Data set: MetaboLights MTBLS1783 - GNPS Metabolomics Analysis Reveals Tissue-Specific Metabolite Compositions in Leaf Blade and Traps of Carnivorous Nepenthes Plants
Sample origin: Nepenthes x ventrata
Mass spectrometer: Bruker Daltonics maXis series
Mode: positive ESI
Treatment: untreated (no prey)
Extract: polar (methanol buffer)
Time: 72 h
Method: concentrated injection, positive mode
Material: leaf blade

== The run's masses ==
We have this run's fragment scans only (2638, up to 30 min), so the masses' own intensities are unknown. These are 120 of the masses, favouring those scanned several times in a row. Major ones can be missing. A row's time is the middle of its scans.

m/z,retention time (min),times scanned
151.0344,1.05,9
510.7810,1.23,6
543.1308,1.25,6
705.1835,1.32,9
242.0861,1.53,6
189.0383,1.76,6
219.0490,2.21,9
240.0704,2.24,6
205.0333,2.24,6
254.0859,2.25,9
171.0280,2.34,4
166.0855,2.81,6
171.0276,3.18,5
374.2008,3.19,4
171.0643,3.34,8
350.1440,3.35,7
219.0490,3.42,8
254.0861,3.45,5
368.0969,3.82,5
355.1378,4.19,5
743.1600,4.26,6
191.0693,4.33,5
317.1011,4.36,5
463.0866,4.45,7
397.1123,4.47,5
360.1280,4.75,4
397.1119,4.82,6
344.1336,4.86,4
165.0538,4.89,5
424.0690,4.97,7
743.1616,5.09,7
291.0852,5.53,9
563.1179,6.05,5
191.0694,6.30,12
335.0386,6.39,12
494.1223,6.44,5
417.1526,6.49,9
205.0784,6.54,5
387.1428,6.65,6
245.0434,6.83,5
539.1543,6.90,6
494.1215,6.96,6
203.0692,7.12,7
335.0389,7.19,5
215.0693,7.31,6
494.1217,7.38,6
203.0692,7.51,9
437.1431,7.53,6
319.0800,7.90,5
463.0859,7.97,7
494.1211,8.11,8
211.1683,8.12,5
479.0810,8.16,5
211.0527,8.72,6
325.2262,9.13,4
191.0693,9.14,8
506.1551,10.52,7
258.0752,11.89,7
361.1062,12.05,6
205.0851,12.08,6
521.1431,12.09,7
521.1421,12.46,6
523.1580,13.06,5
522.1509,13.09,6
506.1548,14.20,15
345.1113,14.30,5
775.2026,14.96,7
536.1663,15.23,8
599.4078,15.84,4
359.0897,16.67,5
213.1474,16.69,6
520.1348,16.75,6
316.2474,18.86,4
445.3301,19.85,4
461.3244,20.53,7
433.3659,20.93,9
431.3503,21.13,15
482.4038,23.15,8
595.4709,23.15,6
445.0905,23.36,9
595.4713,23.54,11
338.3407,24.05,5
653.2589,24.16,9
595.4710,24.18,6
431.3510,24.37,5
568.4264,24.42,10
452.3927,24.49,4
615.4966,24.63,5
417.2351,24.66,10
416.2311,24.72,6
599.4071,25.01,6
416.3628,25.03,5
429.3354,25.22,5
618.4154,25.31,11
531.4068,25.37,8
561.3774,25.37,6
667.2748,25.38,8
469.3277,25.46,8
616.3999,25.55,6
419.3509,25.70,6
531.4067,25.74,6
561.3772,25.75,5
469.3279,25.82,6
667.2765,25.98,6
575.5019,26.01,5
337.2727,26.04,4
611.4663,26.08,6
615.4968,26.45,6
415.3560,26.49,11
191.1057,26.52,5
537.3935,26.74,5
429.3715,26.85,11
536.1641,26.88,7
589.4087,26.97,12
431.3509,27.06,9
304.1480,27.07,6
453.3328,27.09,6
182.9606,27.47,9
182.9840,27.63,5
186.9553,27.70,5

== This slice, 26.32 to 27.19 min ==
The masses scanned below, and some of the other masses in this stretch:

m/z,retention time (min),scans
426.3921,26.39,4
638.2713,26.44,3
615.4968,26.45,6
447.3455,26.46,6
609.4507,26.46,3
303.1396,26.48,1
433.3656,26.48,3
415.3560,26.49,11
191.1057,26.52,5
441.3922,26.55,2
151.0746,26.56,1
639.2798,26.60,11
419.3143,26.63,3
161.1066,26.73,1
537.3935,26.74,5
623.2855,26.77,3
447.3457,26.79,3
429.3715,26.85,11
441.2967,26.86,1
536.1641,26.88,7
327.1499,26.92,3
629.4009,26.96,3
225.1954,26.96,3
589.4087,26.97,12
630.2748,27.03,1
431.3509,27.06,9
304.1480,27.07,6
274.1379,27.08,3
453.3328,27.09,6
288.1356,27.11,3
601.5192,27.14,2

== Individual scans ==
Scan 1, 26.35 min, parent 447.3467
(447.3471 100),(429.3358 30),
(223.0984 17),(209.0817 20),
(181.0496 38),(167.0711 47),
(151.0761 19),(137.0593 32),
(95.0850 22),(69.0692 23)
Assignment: Ion formula probably C28H47O4+. A better scan would help confirm this.

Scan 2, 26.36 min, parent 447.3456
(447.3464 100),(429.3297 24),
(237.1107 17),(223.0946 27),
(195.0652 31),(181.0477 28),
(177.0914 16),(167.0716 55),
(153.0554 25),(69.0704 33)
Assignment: Ion formula probably C28H47O4+.

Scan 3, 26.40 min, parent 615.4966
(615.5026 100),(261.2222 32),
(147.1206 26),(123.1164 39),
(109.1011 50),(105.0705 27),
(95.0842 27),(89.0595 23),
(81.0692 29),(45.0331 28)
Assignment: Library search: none. No confident formula. Fragments with one fitting formula: 123.1164 C9H15+, 109.1011 C8H13+, 89.0595 C4H9O2+, 81.0692 C6H9+, 45.0331 C2H5O+. Possible markers: 89.0595 (polyethylene glycol unit).

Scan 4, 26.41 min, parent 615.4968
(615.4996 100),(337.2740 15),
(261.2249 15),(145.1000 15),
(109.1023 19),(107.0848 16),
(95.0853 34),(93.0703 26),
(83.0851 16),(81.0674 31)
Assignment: Ion C39H67O5+, likely [M+H]+ of C39H66O5; structure open.

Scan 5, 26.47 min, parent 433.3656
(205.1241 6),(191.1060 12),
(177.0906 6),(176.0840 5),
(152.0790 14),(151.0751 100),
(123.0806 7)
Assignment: Ion C28H49O3+, likely [M+H]+ of C28H48O3; structure open. Likely class: Prenol lipids.
Fragment ions: 191.1060: C12H15O2+; 177.0906: C11H13O2+; 151.0751: C9H11O2+; 123.0806: C8H11O+

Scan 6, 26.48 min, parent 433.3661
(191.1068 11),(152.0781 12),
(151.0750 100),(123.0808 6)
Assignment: Ion C28H49O3+, likely [M+H]+ of C28H48O3; structure open. Likely class: Prenol lipids.
Fragment ions: 191.1068: C12H15O2+; 151.0750: C9H11O2+; 123.0808: C8H11O+

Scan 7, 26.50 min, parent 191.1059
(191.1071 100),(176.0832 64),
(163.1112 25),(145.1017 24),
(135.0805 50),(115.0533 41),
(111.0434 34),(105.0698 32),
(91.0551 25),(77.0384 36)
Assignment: Composition C12H15O2+; not identified further.
Fragment ions: 191.1071: precursor; 176.0832: C11H12O2+•; 163.1112: C11H15O+ (loss of CO); 135.0805: C9H11O+ (loss of C3H4O); 115.0533: C9H7+ (loss of C3H8O2); 111.0434: C6H7O2+ (loss of C6H8); 105.0698: C8H9+ (loss of C4H6O2); 77.0384: C6H5+

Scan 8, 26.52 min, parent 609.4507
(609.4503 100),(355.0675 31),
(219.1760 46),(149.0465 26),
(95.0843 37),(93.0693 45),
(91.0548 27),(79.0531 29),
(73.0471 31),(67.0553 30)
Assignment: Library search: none. No confident formula. Fragments with one fitting formula: 93.0693 C7H9+.

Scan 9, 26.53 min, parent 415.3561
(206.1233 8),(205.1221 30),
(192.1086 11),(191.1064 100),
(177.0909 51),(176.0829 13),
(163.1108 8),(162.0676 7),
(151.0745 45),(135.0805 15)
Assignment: Elutes with scan 5, and together they fit one molecule, C28H48O3, as [M+H]+ there and [M+H-H2O]+ here. So this ion is probably C28H47O2+.
Fragment ions: 205.1221: C13H17O2+; 191.1064: C12H15O2+; 177.0909: C11H13O2+; 176.0829: C11H12O2+•; 163.1108: C11H15O+; 151.0745: C9H11O2+; 135.0805: C9H11O+
Ranked candidates for C28H46O2 [M+H]+: 0.16 CC(=CCC1=CC(=O)C(C)=C(C)C1=O)CCCC(C)CCCC(C)CCCC(C)C; 0.08 CC(C)=CCCC(C)CCCC(C)CCCC1(C)CCc2cc(O)c(C)c(C)c2O1; 0.76 none of these

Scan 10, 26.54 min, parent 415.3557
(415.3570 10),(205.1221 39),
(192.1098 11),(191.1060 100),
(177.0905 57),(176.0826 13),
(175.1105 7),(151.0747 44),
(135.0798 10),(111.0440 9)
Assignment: Comes out with scan 5, and together they fit one molecule, C28H48O3, as [M+H]+ there and [M+H-H2O]+ here. That would make the ion C28H47O2+.
Fragment ions: 415.3570: precursor; 205.1221: C13H17O2+; 191.1060: C12H15O2+; 177.0905: C11H13O2+; 176.0826: C11H12O2+•; 175.1105: C12H15O+; 151.0747: C9H11O2+; 135.0798: C9H11O+; 111.0440: C6H7O2+
Ranked candidates for C28H46O2 [M+H]+: 0.16 CC(=CCC1=CC(=O)C(C)=C(C)C1=O)CCCC(C)CCCC(C)CCCC(C)C; 0.08 CC(C)=CCCC(C)CCCC(C)CCCC1(C)CCc2cc(O)c(C)c(C)c2O1; 0.76 none of these

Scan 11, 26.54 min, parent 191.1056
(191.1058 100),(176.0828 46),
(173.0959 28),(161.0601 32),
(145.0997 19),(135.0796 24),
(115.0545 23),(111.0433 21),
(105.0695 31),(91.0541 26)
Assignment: Composition C12H15O2+; not identified further.
Fragment ions: 191.1058: precursor; 176.0828: C11H12O2+•; 173.0959: C12H13O+ (loss of H2O); 161.0601: C10H9O2+ (loss of C2H6); 145.0997: C11H13+ (loss of CH2O2); 135.0796: C9H11O+ (loss of C3H4O); 115.0545: C9H7+ (loss of C3H8O2); 111.0433: C6H7O2+ (loss of C6H8); 105.0695: C8H9+ (loss of C4H6O2); 91.0541: C7H7+

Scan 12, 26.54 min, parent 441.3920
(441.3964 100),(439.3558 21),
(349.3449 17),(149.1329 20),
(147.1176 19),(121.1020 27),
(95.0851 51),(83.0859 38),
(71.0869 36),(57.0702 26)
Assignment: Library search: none. No confident formula. Fragments with one fitting formula: 95.0851 C7H11+, 57.0702 C4H9+.

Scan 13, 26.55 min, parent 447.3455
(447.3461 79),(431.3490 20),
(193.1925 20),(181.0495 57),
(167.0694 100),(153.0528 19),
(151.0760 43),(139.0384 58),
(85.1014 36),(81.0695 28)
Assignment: Composition C28H47O4+; not identified further.
Fragment ions: 447.3461: precursor; 181.0495: C9H9O4+; 167.0694: C9H11O3+; 139.0384: C7H7O3+; 85.1014: C6H13+; 81.0695: C6H9+

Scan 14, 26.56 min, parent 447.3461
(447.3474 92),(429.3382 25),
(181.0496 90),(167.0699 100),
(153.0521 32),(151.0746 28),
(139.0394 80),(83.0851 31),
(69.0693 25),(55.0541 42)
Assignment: Ion formula probably C28H47O4+.
Fragment ions: 447.3474: precursor; 181.0496: C9H9O4+; 167.0699: C9H11O3+; 151.0746: C9H11O2+; 139.0394: C7H7O3+; 83.0851: C6H11+; 69.0693: C5H9+; 55.0541: C4H7+

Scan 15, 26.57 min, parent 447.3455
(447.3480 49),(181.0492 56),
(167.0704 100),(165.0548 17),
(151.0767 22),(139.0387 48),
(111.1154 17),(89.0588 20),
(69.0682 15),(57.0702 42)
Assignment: Ion C28H47O4+, likely [M+H]+ of C28H46O4; structure open. Likely class: Prenol lipids.
Fragment ions: 447.3480: precursor; 181.0492: C9H9O4+; 167.0704: C9H11O3+; 165.0548: C9H9O3+; 139.0387: C7H7O3+; 57.0702: C4H9+
Ranked candidates for C28H46O4 [M+H]+: 0.38 Cc1c(O)cc2c(c1C(=O)O)OC(C)(CCCC(C)CCCC(C)CCCC(C)C)CC2; 0.05 CC(=O)c1c(O)cc2c(c1O)CCC(C)(CCCC(C)CCCC(C)CCCC(C)C)O2; 0.57 none of these

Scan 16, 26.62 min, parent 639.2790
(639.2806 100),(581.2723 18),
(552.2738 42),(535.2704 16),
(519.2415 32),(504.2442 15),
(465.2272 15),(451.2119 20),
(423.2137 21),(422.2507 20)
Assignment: Ion formula probably C36H39N4O7+. A better scan would help confirm this.
Fragment ions: 639.2806: precursor; 581.2723: C34H37N4O5+ (loss of C2H2O2); 552.2738: C35H38NO5+ (loss of CHN3O2); 451.2119: C28H27N4O2+

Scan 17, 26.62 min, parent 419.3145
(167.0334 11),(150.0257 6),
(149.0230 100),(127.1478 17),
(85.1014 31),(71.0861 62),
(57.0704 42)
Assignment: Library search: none. No confident formula. Fragments with one fitting formula: 127.1478 C9H19+, 85.1014 C6H13+.

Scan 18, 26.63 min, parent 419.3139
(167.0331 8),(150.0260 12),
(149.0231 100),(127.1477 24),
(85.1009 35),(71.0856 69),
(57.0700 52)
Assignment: Formula only (level 4): C26H42O4, [M+H]+.
Fragment ions: 167.0331: C8H7O4+; 149.0231: C8H5O3+; 127.1477: C9H19+; 85.1009: C6H13+; 71.0856: C5H11+; 57.0700: C4H9+

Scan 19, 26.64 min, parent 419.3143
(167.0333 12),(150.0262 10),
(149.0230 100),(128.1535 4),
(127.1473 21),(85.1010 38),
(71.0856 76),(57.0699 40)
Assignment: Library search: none. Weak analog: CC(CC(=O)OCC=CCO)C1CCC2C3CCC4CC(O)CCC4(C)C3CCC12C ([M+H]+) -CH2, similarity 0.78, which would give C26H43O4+. Formula candidates: C26H43O4+ 0.89. The first would be C26H42O4 as [M+H]+. If C26H43O4+: assigned ions: 167.0333 C8H7O4+, 149.0230 C8H5O3+, 127.1473 C9H19+, 85.1010 C6H13+, 71.0856 C5H11+, 57.0699 C4H9+.

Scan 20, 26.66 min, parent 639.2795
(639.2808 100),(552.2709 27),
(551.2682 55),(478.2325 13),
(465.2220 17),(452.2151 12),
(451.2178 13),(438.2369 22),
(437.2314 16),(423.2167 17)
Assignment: Ion formula probably C36H39N4O7+. A better scan would help confirm this.
Fragment ions: 639.2808: precursor; 478.2325: C27H32N3O5+; 452.2151: C25H30N3O5+; 451.2178: C21H31N4O7+; 438.2369: C25H32N3O4+; 423.2167: C27H27N4O+

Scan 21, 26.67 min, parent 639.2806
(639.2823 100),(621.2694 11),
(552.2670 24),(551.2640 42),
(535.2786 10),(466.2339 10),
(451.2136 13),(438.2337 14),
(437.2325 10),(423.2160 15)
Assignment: Ion formula probably C36H39N4O7+. A better scan would help confirm this.
Fragment ions: 639.2823: precursor; 621.2694: C36H37N4O6+ (loss of H2O); 551.2640: C33H35N4O4+ (loss of C3H4O3); 451.2136: C30H29NO3+•; 437.2325: C28H29N4O+

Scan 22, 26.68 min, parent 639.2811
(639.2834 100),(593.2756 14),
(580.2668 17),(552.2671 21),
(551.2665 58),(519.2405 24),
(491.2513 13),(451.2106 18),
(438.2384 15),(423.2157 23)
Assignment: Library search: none. No confident formula. Neutral losses: CH2O2 to 593.2756.

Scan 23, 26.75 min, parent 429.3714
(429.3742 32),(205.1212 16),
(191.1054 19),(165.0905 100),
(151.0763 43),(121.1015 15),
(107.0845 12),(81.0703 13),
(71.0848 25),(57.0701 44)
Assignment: Composition C29H49O2+; not identified further.
Fragment ions: 429.3742: precursor; 205.1212: C13H17O2+; 191.1054: C12H15O2+; 165.0905: C10H13O2+; 121.1015: C9H13+; 107.0845: C8H11+; 81.0703: C6H9+; 71.0848: C5H11+; 57.0701: C4H9+

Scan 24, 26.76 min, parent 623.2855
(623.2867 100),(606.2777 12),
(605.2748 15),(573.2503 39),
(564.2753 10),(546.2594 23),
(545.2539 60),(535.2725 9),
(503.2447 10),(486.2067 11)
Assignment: Ion formula probably C35H44ClN2O6+.
Fragment ions: 623.2867: precursor; 605.2748: C35H42ClN2O5+ (loss of H2O); 573.2503: C34H38ClN2O4+; 545.2539: C33H38ClN2O3+ (loss of C2H6O3); 503.2447: C31H36ClN2O2+; 486.2067: C30H31ClN2O2+•
Ranked candidates for C35H43ClN2O6 [M+H]+: 0.06 COC1C=CCCCN(C)C(=O)CC(O)(C(=O)O)c2ccc3c(c2)N(CC2CCC21)CC1(CCCc2cc(Cl)ccc21)CO3; 0.05 COC1C=CC(C)CN(C)C(=O)CC(O)(C(=O)O)c2ccc3c(c2)N(CC2CCC21)CC1(CCCc2cc(Cl)ccc21)CO3; 0.03 CCC1C(=O)N(C)CCC=CC(O)C2CCC2CN2CC3(CCCc4cc(Cl)ccc43)COc3ccc(cc32)C1(O)C(=O)O; 0.86 none of these

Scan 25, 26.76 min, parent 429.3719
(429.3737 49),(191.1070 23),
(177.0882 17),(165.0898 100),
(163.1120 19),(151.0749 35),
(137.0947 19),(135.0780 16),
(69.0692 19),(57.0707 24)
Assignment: Composition C29H49O2+; not identified further.
Fragment ions: 429.3737: precursor; 191.1070: C12H15O2+; 165.0898: C10H13O2+; 163.1120: C11H15O+; 151.0749: C9H11O2+; 137.0947: C9H13O+; 69.0692: C5H9+

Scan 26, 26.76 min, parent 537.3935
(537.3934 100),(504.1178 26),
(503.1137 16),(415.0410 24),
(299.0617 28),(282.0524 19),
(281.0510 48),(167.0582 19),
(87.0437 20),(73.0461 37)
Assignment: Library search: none. No confident formula. Fragments with one fitting formula: 87.0437 C4H7O2+.

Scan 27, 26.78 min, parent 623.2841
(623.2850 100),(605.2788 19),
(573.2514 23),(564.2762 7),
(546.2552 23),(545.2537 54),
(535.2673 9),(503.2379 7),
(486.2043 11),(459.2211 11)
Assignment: Ion formula probably C36H39N4O6+.
Fragment ions: 623.2850: precursor; 545.2537: C34H33N4O3+ (loss of C2H6O3); 535.2673: C33H35N4O3+ (loss of C3H4O3); 486.2043: C33H28NO3+; 459.2211: C23H31N4O6+

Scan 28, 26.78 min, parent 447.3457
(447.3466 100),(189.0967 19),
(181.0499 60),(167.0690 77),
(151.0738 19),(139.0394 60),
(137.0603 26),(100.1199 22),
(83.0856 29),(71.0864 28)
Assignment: Ion formula probably C28H47O4+.

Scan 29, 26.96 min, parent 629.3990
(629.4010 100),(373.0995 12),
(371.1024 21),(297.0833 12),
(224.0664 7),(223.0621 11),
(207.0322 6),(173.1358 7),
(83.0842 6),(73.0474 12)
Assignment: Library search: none. No confident formula.

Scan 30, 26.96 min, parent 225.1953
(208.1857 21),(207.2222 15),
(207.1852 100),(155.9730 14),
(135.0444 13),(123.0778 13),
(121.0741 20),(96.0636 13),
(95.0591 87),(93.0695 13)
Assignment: Ion C13H25N2O+, likely [M+H]+ of C13H24N2O; structure open.
Fragment ions: 207.1852: C13H23N2+ (loss of H2O); 95.0591: C5H7N2+; 93.0695: C7H9+

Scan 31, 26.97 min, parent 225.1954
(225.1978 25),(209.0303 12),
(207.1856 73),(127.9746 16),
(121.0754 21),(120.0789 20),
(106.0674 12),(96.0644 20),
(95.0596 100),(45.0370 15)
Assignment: Ion C13H25N2O+, likely [M+H]+ of C13H24N2O; structure open.
Fragment ions: 225.1978: precursor; 207.1856: C13H23N2+ (loss of H2O); 121.0754: C7H9N2+; 95.0596: C5H7N2+

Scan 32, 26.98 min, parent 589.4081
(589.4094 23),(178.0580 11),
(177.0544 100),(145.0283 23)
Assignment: Ion formula probably C35H57O7+.
Fragment ions: 589.4094: precursor; 177.0544: C10H9O3+; 145.0283: C9H5O2+

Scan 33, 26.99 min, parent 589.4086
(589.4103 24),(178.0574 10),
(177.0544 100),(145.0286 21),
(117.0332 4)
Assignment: Ion formula probably C35H57O7+.
Fragment ions: 589.4103: precursor; 177.0544: C10H9O3+; 145.0286: C9H5O2+; 117.0332: C8H5O+

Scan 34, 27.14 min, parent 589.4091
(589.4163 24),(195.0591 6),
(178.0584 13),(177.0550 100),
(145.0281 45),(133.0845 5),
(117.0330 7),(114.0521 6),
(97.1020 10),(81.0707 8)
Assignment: Ion formula probably C35H57O7+. A better scan would help confirm this.
Fragment ions: 177.0550: C10H9O3+; 145.0281: C9H5O2+; 117.0330: C8H5O+

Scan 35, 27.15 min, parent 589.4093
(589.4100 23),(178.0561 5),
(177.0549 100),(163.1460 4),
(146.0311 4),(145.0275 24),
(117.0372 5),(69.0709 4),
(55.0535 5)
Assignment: Ion formula probably C35H57O7+. A better scan would help confirm this.
Fragment ions: 589.4100: precursor; 177.0549: C10H9O3+; 145.0275: C9H5O2+; 55.0535: C4H7+

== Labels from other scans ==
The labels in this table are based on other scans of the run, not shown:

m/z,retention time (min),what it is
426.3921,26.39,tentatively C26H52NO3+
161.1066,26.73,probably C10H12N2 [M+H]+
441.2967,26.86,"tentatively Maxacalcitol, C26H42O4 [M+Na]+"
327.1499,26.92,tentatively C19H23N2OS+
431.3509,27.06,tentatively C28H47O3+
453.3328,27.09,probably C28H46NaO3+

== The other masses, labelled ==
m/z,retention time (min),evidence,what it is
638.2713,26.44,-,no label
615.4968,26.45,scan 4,probably C39H66O5 [M+H]+
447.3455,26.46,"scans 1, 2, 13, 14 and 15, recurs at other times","probably C28H46O4 [M+H]+ (perhaps background, or a peak's tail)"
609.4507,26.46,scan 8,no label
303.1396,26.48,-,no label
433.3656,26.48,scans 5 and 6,probably C28H48O3 [M+H]+
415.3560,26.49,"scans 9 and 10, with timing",probably [M+H-H2O]+ of the molecule that gives 433.3656 (C28H48O3)
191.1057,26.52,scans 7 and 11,C12H15O2+
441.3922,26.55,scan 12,no label
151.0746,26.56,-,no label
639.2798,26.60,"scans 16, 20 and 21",tentatively C36H39N4O7+
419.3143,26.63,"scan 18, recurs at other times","probably C26H42O4 [M+H]+ (perhaps background, or a peak's tail)"
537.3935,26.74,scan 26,no label
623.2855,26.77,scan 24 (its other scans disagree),tentatively C35H44ClN2O6+
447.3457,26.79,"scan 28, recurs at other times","tentatively C28H47O4+ (perhaps background, or a peak's tail)"
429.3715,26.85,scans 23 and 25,C29H49O2+
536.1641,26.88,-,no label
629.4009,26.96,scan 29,no label
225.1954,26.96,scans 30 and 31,probably C13H24N2O [M+H]+
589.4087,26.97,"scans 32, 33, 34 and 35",tentatively C35H57O7+
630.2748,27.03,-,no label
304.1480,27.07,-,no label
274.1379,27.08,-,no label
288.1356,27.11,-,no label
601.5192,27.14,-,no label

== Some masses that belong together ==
- At 26.48 min, 2 masses probably come from one molecule, C28H48O3: 433.3656 [M+H]+ and 415.3560 [M+H-H2O]+.